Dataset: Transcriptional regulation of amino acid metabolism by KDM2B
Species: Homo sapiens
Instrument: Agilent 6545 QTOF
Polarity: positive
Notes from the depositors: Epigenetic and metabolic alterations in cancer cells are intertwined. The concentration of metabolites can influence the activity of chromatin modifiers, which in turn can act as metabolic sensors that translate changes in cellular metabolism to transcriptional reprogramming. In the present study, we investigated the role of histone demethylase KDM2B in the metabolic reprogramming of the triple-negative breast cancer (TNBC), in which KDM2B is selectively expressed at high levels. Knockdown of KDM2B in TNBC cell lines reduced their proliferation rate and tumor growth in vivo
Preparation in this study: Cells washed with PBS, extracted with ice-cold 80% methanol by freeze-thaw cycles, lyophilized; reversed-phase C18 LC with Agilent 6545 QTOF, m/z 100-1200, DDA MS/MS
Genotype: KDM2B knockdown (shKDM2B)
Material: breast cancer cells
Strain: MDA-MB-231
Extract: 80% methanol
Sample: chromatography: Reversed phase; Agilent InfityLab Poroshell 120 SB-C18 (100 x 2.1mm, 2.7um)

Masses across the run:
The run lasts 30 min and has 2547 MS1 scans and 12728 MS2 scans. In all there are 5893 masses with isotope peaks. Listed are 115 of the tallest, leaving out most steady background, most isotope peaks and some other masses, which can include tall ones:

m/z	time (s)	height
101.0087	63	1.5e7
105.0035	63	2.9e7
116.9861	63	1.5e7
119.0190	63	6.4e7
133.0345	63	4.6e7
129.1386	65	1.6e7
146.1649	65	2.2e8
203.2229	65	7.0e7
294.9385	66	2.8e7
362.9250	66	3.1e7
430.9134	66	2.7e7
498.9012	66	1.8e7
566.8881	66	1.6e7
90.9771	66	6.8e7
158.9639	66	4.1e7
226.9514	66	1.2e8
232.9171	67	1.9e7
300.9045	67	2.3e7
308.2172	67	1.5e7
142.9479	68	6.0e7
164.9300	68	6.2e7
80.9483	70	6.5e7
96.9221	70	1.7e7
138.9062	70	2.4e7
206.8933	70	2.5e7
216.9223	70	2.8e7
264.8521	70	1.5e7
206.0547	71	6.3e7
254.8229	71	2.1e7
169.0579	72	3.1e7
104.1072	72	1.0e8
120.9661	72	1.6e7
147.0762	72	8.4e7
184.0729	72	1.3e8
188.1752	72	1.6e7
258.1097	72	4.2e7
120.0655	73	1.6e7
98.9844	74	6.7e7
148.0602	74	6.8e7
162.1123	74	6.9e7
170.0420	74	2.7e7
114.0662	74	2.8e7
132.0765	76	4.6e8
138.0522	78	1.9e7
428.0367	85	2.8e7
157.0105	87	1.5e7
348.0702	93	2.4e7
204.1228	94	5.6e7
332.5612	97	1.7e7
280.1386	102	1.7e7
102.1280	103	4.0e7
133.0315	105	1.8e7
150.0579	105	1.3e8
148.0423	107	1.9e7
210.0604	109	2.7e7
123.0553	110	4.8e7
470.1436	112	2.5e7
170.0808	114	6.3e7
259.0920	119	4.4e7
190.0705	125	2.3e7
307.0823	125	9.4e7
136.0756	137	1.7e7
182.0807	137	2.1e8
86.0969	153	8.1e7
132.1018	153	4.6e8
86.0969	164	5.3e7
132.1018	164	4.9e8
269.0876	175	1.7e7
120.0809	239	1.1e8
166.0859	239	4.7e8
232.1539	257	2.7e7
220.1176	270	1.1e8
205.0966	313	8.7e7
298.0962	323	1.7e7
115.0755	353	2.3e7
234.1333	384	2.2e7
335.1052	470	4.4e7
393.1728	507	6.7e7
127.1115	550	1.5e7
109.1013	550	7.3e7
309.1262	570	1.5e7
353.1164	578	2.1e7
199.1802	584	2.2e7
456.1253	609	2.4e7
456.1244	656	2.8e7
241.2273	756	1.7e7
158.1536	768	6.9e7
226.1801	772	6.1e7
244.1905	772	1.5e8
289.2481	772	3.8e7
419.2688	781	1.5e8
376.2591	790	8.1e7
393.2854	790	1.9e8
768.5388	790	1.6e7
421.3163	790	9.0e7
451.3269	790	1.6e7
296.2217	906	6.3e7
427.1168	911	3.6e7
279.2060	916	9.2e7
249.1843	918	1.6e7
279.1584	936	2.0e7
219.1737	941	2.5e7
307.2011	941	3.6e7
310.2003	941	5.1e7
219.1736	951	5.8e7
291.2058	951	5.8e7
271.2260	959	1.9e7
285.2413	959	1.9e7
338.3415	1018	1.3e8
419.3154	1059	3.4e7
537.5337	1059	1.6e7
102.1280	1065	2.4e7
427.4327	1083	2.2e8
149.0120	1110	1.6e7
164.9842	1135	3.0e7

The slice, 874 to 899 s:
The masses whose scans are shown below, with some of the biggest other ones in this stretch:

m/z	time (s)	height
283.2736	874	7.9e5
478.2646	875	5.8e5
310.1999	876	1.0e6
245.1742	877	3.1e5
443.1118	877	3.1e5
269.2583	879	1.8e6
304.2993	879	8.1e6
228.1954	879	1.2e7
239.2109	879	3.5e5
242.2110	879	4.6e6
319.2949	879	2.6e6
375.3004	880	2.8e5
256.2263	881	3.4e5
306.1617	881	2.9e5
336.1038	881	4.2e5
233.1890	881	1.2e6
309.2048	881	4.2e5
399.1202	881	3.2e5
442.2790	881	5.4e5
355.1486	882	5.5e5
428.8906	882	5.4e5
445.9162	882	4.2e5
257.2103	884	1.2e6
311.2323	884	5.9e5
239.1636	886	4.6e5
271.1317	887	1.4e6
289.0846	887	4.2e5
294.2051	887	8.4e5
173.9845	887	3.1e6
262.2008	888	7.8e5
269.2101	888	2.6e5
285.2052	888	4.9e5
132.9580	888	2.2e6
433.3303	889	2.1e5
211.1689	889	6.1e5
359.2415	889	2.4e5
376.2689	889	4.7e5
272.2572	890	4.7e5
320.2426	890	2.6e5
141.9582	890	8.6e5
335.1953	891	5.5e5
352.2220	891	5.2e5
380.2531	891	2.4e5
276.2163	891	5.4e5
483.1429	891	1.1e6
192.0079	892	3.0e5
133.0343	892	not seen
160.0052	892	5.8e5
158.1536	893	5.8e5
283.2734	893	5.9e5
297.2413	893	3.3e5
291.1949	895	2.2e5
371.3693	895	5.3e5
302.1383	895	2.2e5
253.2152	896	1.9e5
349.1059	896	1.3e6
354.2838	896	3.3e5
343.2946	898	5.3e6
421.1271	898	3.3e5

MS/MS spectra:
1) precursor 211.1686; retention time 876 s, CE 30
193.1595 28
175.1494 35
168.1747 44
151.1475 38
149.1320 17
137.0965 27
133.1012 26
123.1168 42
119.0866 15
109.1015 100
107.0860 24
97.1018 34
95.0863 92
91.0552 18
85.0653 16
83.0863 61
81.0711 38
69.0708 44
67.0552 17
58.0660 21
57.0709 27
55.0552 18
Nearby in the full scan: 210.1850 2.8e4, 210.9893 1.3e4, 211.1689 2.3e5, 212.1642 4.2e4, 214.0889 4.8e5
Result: Composition C13H23O2+; not identified further.
Fragment ions:
- 55.0552 C4H7+ (C9H16O2 lost)
- 57.0709 C4H9+ (C9H14O2 lost)
- 67.0552 C5H7+ (C8H16O2 lost)
- 69.0708 C5H9+ (C8H14O2 lost)
- 81.0711 C6H9+ (C7H14O2 lost)
- 83.0863 C6H11+ (C7H12O2 lost)
- 85.0653 C5H9O+ (C8H14O lost)
- 91.0552 C7H7+
- 95.0863 C7H11+ (C6H12O2 lost)
- 97.1018 C7H13+ (C6H10O2 lost)
- 107.0860 C8H11+ (C5H12O2 lost)
- 109.1015 C8H13+ (C5H10O2 lost)
- 123.1168 C9H15+ (C4H8O2 lost)
- 133.1012 C10H13+
- 137.0965 C9H13O+ (C4H10O lost)
- 149.1320 C11H17+ (C2H6O2 lost)
- 175.1494 C13H19+ (2 H2O lost)
- 193.1595 C13H21O+ (H2O lost)

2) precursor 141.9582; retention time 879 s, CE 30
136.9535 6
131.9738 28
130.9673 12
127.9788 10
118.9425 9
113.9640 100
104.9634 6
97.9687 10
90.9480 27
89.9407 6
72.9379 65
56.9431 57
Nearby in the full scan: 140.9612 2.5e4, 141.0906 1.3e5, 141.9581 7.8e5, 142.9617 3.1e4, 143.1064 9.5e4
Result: Reads as inorganic or metal-containing ion.

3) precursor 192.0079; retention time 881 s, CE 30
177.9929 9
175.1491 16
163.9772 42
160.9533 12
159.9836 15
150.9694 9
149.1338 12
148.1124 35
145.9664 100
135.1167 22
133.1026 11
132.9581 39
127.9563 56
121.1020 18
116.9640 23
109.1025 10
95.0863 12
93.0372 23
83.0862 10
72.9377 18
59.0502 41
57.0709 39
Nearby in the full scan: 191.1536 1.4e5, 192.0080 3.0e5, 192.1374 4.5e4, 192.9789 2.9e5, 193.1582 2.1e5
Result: Reads as inorganic or metal-containing ion.

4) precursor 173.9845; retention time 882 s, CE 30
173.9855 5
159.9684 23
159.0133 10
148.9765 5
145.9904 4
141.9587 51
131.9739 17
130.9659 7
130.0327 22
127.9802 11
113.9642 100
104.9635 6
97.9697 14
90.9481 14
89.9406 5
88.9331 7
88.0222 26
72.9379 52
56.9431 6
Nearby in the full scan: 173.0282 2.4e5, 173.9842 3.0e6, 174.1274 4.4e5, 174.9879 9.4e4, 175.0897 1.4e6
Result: Reads as inorganic or metal-containing ion.

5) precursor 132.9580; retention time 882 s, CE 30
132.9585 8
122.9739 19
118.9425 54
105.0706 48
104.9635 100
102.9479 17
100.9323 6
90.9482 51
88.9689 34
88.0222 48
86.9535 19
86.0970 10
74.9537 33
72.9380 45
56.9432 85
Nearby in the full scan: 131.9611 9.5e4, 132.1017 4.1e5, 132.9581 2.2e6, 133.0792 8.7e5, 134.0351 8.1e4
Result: Reads as inorganic or metal-containing ion.

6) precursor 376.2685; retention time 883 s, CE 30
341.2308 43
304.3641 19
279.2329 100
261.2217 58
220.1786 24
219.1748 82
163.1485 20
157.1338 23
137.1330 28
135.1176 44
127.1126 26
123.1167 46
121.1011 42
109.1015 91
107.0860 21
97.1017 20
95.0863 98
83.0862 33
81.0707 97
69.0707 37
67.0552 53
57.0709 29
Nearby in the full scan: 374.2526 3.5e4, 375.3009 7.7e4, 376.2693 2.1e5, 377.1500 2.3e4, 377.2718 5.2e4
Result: Fragments with one fitting formula: 163.1485 C12H19+, 157.1338 C8H17N2O+, 137.1330 C10H17+, 135.1176 C10H15+, 127.1126 C8H15O+, 121.1011 C9H13+, 109.1015 C8H13+, 107.0860 C8H11+, 97.1017 C7H13+, 95.0863 C7H11+, 83.0862 C6H11+.

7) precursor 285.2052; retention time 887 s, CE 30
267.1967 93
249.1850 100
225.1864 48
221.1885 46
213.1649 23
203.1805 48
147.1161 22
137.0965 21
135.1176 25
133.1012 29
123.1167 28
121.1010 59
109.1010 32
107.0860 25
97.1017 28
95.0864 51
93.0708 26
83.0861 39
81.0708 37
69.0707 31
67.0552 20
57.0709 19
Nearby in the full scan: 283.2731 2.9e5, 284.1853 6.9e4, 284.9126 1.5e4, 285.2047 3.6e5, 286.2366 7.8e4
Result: Composition C16H29O4+; not identified further.
Fragment ions:
- 57.0709 C4H9+
- 67.0552 C5H7+
- 69.0707 C5H9+
- 81.0708 C6H9+
- 83.0861 C6H11+
- 93.0708 C7H9+ (C9H20O4 lost)
- 95.0864 C7H11+ (C9H18O4 lost)
- 97.1017 C7H13+ (C9H16O4 lost)
- 107.0860 C8H11+ (C8H18O4 lost)
- 109.1010 C8H13+ (C8H16O4 lost)
- 121.1010 C9H13+ (C7H16O4 lost)
- 123.1167 C9H15+ (C7H14O4 lost)
- 133.1012 C10H13+
- 135.1176 C10H15+ (C6H14O4 lost)
- 137.0965 C9H13O+ (C7H16O3 lost)
- 203.1805 C15H23+
- 213.1649 C16H21+
- 225.1864 C14H25O2+ (C2H4O2 lost)
- 249.1850 C16H25O2+ (2 H2O lost)
- 267.1967 C16H27O3+ (H2O lost)

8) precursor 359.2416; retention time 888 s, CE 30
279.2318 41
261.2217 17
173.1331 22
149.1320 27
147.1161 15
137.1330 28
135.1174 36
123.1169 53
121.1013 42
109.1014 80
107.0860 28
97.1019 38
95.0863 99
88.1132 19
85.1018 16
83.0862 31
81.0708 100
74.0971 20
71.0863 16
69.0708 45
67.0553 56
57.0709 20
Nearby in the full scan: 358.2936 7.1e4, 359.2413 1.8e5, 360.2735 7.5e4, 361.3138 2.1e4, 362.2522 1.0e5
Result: Likely formula C19H34O6 ([M+H]+, ion C19H35O6+).
Fragment ions:
- 57.0709 C4H9+
- 67.0553 C5H7+
- 69.0708 C5H9+
- 71.0863 C5H11+
- 81.0708 C6H9+
- 83.0862 C6H11+
- 85.1018 C6H13+
- 95.0863 C7H11+
- 97.1019 C7H13+
- 107.0860 C8H11+
- 109.1014 C8H13+
- 121.1013 C9H13+
- 123.1169 C9H15+
- 135.1174 C10H15+
- 137.1330 C10H17+
- 149.1320 C11H17+
- 173.1331 C13H17+
- 261.2217 C18H29O+

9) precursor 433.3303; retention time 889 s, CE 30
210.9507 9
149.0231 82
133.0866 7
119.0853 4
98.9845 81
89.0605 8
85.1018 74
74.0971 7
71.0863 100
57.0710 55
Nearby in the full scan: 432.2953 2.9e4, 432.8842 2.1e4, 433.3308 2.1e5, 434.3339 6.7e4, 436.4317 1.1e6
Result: Likely formula C27H44O4 ([M+H]+, ion C27H45O4+). Class: Benzene and substituted derivatives.
Fragment ions:
- 57.0710 C4H9+
- 71.0863 C5H11+
- 85.1018 C6H13+
- 119.0853 C9H11+
- 149.0231 C8H5O3+
Ranked candidates for C27H44O4 [M+H]+:
- CC(C)CCCCCCCOC(=O)c1ccccc1C(=O)OCCCCCCC(C)C (0.14)
- 2-O-decyl 1-O-nonyl benzene-1,2-dicarboxylate, CCCCCCCCCCOC(=O)c1ccccc1C(=O)OCCCCCCCCC (0.09)
- other (0.77)

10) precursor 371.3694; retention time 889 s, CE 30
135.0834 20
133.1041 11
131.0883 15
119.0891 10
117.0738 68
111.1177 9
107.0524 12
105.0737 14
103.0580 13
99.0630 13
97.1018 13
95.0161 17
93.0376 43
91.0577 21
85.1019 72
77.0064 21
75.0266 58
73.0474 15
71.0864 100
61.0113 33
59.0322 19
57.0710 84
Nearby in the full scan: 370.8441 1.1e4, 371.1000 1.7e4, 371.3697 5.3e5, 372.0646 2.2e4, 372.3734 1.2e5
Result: Fragments with one fitting formula: 111.1177 C8H15+, 97.1018 C7H13+, 85.1019 C6H13+.

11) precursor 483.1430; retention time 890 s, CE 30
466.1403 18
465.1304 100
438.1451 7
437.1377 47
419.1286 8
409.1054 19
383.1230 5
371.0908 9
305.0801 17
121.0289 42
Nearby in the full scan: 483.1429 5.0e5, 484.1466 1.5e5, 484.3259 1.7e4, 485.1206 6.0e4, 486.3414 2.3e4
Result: Likely formula C29H22O7 ([M+H]+, ion C29H23O7+).

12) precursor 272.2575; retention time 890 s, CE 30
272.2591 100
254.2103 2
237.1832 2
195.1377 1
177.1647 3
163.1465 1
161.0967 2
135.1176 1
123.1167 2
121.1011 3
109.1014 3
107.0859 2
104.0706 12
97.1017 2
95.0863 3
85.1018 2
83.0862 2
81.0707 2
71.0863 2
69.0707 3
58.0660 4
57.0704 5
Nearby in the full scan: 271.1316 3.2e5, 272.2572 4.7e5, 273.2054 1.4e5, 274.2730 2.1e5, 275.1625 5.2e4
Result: Likely formula C16H33NO2 ([M+H]+, ion C16H34NO2+).
Fragment ions:
- 57.0704 C4H9+
- 58.0660 C3H8N+
- 69.0707 C5H9+
- 71.0863 C5H11+
- 81.0707 C6H9+
- 83.0862 C6H11+ (C10H23NO2 lost)
- 85.1018 C6H13+ (C10H21NO2 lost)
- 95.0863 C7H11+
- 97.1017 C7H13+ (C9H21NO2 lost)
- 104.0706 C4H10NO2+ (C12H24 lost)
- 107.0859 C8H11+
- 109.1014 C8H13+
- 121.1011 C9H13+
- 123.1167 C9H15+
- 135.1176 C10H15+
- 177.1647 C13H21+
- 272.2591 C16H34NO2+ precursor
Ranked candidates for C16H33NO2 [M+H]+:
- 2-(Dodecyldimethylammonio)acetate, CCCCCCCCCCCC[N+](C)(C)CC(=O)[O-] (0.17)
- other (0.83)

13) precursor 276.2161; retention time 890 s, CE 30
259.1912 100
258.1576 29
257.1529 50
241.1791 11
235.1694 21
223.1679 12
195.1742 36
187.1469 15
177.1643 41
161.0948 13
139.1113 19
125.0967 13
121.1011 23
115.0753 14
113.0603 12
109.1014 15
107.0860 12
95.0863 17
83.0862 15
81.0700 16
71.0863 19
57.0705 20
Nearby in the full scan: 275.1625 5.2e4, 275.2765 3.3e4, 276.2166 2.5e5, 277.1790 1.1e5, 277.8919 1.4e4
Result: Likely formula C14H26O4 ([M+NH4]+, ion C14H30NO4+).
Fragment ions:
- 57.0705 C4H9+
- 71.0863 C5H11+
- 81.0700 C6H9+
- 83.0862 C6H11+ (C8H19NO4 lost)
- 95.0863 C7H11+
- 107.0860 C8H11+
- 109.1014 C8H13+
- 113.0603 C6H9O2+
- 115.0753 C6H11O2+ (C8H19NO2 lost)
- 121.1011 C9H13+
- 125.0967 C8H13O+
- 139.1113 C9H15O+
- 177.1643 C13H21+
- 195.1742 C13H23O+
- 259.1912 C14H27O4+ (NH3 lost)
Ranked candidates for C14H26O4 [M+NH4]+:
- Tetradecanedioic acid, O=C(O)CCCCCCCCCCCCC(=O)O (0.28)
- other (0.72)

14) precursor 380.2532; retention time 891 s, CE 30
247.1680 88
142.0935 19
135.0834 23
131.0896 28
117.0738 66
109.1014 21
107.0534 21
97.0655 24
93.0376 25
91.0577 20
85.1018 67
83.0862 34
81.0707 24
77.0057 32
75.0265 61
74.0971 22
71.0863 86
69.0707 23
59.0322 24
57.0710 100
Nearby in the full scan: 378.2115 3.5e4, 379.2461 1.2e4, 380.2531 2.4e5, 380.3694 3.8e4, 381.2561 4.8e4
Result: Tentative composition C20H34N3O4+. A better scan would help confirm this.
Fragment ions:
- 57.0710 C4H9+
- 69.0707 C5H9+
- 71.0863 C5H11+
- 74.0971 C4H12N+
- 81.0707 C6H9+
- 83.0862 C6H11+
- 85.1018 C6H13+
- 97.0655 C6H9O+
- 109.1014 C8H13+
- 247.1680 C14H21N3O+•

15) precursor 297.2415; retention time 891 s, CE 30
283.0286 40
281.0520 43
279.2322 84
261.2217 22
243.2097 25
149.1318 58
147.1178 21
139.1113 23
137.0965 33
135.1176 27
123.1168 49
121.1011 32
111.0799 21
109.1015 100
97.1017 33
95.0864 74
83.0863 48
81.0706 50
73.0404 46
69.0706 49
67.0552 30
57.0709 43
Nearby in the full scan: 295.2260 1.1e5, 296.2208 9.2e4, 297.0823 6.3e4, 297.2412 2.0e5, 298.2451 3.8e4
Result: Composition C18H33O3+; not identified further.
Fragment ions:
- 57.0709 C4H9+
- 67.0552 C5H7+
- 69.0706 C5H9+
- 81.0706 C6H9+
- 83.0863 C6H11+
- 95.0864 C7H11+
- 97.1017 C7H13+
- 109.1015 C8H13+ (C10H20O3 lost)
- 111.0799 C7H11O+ (C11H22O2 lost)
- 121.1011 C9H13+ (C9H20O3 lost)
- 123.1168 C9H15+ (C9H18O3 lost)
- 135.1176 C10H15+ (C8H18O3 lost)
- 137.0965 C9H13O+ (C9H20O2 lost)
- 139.1113 C9H15O+ (C9H18O2 lost)
- 147.1178 C11H15+
- 261.2217 C18H29O+ (2 H2O lost)
- 279.2322 C18H31O2+ (H2O lost)

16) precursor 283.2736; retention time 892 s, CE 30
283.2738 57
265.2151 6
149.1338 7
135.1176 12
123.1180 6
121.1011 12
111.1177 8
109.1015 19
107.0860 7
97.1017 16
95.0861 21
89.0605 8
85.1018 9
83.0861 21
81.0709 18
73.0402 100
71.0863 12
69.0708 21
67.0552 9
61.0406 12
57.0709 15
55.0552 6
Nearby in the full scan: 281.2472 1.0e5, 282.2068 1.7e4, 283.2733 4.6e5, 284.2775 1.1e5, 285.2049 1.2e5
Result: Likely formula C17H34N2O ([M+H]+, ion C17H35N2O+).
Fragment ions:
- 55.0552 C4H7+
- 57.0709 C4H9+
- 67.0552 C5H7+
- 69.0708 C5H9+
- 71.0863 C5H11+
- 73.0402 C2H5N2O+
- 81.0709 C6H9+
- 83.0861 C6H11+
- 85.1018 C6H13+ (C11H22N2O lost)
- 95.0861 C7H11+ (C10H24N2O lost)
- 97.1017 C7H13+ (C10H22N2O lost)
- 107.0860 C8H11+
- 109.1015 C8H13+ (C9H22N2O lost)
- 111.1177 C8H15+ (C9H20N2O lost)
- 121.1011 C9H13+
- 123.1180 C9H15+ (C8H20N2O lost)
- 135.1176 C10H15+
- 149.1338 C11H17+
- 283.2738 C17H35N2O+ precursor
Ranked candidates for C17H34N2O [M+H]+:
- [(Z)-hexadec-7-enyl]urea, CCCCCCCCC=CCCCCCCNC(N)=O (0.46)
- other (0.54)

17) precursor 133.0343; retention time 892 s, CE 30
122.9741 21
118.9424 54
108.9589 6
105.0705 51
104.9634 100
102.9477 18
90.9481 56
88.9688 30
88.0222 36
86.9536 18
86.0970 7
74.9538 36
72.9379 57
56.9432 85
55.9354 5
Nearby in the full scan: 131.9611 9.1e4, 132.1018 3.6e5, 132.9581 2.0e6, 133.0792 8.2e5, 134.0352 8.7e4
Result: Reads as inorganic or metal-containing ion.

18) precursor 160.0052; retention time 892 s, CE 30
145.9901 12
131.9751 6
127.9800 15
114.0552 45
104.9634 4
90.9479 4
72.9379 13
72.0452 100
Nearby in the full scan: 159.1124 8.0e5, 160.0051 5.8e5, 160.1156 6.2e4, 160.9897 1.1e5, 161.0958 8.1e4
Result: Reads as inorganic or metal-containing ion.

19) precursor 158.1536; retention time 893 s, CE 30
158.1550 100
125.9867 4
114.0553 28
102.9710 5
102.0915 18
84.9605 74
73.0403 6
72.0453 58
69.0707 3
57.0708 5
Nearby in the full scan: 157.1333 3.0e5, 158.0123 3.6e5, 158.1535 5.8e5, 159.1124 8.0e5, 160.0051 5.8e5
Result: Likely formula C9H19NO ([M+H]+, ion C9H20NO+).

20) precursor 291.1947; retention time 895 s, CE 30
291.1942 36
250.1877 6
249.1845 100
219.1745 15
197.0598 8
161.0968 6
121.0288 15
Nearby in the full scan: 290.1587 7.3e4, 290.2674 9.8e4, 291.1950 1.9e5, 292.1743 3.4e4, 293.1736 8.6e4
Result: Tentative composition C18H27O3+. This spectrum alone may not be enough to confirm it.

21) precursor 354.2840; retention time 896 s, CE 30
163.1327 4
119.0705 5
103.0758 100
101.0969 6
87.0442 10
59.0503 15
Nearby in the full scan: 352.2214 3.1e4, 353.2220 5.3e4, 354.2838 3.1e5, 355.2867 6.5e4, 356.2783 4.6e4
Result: Likely formula C17H36O6 ([M+NH4]+, ion C17H40NO6+). Class: Organooxygen compounds.
Fragment ions:
- 59.0503 C3H7O+
- 87.0442 C4H7O2+
- 101.0969 C6H13O+
- 103.0758 C5H11O2+
- 119.0705 C5H11O3+
- 163.1327 C8H19O3+ (C9H21NO3 lost)
Ranked candidates for C17H36O6 [M+NH4]+:
- CCCCOCCOCCOCOCCOCCOCCCC (0.42)
- other (0.58)

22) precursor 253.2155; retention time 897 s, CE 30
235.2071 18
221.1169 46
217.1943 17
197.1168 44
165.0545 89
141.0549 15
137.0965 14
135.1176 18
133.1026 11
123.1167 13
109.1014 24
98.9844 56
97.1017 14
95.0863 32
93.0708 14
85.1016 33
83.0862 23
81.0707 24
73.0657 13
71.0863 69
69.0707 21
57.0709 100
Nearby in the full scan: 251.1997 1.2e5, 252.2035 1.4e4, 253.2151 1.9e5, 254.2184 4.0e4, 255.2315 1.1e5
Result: Composition C16H29O2+; not identified further.
Fragment ions:
- 57.0709 C4H9+ (C12H20O2 lost)
- 69.0707 C5H9+ (C11H20O2 lost)
- 71.0863 C5H11+ (C11H18O2 lost)
- 73.0657 C4H9O+ (C12H20O lost)
- 81.0707 C6H9+ (C10H20O2 lost)
- 83.0862 C6H11+ (C10H18O2 lost)
- 85.1016 C6H13+ (C10H16O2 lost)
- 93.0708 C7H9+ (C9H20O2 lost)
- 95.0863 C7H11+ (C9H18O2 lost)
- 97.1017 C7H13+ (C9H16O2 lost)
- 109.1014 C8H13+ (C8H16O2 lost)
- 123.1167 C9H15+ (C7H14O2 lost)
- 133.1026 C10H13+
- 135.1176 C10H15+ (C6H14O2 lost)
- 137.0965 C9H13O+ (C7H16O lost)
- 235.2071 C16H27O+ (H2O lost)

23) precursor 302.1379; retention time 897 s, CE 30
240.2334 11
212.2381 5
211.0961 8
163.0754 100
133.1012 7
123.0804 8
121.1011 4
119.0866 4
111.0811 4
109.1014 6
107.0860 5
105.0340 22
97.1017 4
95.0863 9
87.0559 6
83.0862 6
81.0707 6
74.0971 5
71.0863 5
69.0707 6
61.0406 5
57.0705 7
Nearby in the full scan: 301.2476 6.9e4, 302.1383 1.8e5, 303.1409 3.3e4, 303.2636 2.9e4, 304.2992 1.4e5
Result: Tentatively CC(COC(=O)c1ccccc1)OC(=O)c1ccccc1 (C17H16O4, [M+NH4]+). Class: Benzene and substituted derivatives.
Fragment ions:
- 57.0705 C4H9+
- 69.0707 C5H9+
- 71.0863 C5H11+
- 81.0707 C6H9+
- 83.0862 C6H11+
- 95.0863 C7H11+
- 97.1017 C7H13+
- 105.0340 C7H5O+ (C10H15NO3 lost)
- 107.0860 C8H11+ (C9H9NO4 lost)
- 109.1014 C8H13+ (C9H7NO4 lost)
- 111.0811 C7H11O+ (C10H9NO3 lost)
- 119.0866 C9H11+ (C8H9NO4 lost)
- 121.1011 C9H13+ (C8H7NO4 lost)
- 123.0804 C8H11O+ (C9H9NO3 lost)
- 133.1012 C10H13+ (C7H7NO4 lost)
- 163.0754 C10H11O2+ (C7H9NO2 lost)
Ranked candidates for C17H16O4 [M+NH4]+:
- CC(COC(=O)c1ccccc1)OC(=O)c1ccccc1 (0.66)
- other (0.34)

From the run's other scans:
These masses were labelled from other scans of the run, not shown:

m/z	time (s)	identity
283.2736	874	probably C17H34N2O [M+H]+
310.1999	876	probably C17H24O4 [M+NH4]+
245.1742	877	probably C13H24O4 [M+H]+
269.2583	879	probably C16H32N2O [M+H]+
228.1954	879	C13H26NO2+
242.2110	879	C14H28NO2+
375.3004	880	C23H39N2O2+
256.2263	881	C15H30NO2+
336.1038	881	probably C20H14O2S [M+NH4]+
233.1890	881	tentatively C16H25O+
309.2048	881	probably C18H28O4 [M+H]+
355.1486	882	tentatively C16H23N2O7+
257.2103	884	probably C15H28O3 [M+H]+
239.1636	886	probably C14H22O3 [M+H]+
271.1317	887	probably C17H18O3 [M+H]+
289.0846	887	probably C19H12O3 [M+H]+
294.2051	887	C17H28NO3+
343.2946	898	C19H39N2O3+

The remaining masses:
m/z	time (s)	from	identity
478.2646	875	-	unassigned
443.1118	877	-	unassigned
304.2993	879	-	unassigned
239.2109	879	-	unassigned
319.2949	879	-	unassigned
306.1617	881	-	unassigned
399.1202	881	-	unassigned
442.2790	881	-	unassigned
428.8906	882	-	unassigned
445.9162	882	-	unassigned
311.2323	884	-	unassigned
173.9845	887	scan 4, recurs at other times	probably an inorganic or metal-containing ion (perhaps background, or a peak's tail)
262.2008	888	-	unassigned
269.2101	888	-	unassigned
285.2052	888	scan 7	C16H29O4+
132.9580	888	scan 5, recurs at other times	probably an inorganic or metal-containing ion (perhaps background, or a peak's tail)
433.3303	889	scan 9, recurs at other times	probably C27H44O4 [M+H]+ (perhaps background, or a peak's tail)
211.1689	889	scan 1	C13H23O2+
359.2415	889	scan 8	probably C19H34O6 [M+H]+
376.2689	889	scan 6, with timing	probably [M+NH4]+ of the molecule that gives 359.2415 (C19H34O6)
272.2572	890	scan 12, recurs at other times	probably C16H33NO2 [M+H]+ (perhaps background, or a peak's tail)
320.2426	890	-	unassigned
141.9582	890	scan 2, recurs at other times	probably an inorganic or metal-containing ion (perhaps background, or a peak's tail)
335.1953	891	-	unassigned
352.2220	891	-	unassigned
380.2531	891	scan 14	tentatively C20H34N3O4+
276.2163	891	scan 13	probably C14H26O4 [M+NH4]+
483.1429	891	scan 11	probably C29H22O7 [M+H]+
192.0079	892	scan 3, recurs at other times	probably an inorganic or metal-containing ion (perhaps background, or a peak's tail)
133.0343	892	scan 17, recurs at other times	probably an inorganic or metal-containing ion (not in the survey scan, so doubtful) (perhaps background, or a peak's tail)
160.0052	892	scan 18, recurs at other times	probably an inorganic or metal-containing ion (perhaps background, or a peak's tail)
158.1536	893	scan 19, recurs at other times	probably C9H19NO [M+H]+ (perhaps background, or a peak's tail)
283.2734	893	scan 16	probably C17H34N2O [M+H]+
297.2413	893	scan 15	C18H33O3+
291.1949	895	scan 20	tentatively C18H27O3+
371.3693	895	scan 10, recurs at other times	unassigned (perhaps background, or a peak's tail)
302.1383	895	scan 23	tentatively CC(COC(=O)c1ccccc1)OC(=O)c1ccccc1, C17H16O4 [M+NH4]+, usually a lab contaminant
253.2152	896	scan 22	C16H29O2+
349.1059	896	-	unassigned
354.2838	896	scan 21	probably C17H36O6 [M+NH4]+
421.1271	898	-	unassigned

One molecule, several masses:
- At 889 s, 2 masses probably come from one molecule, C19H34O6: 359.2415 [M+H]+ and 376.2689 [M+NH4]+.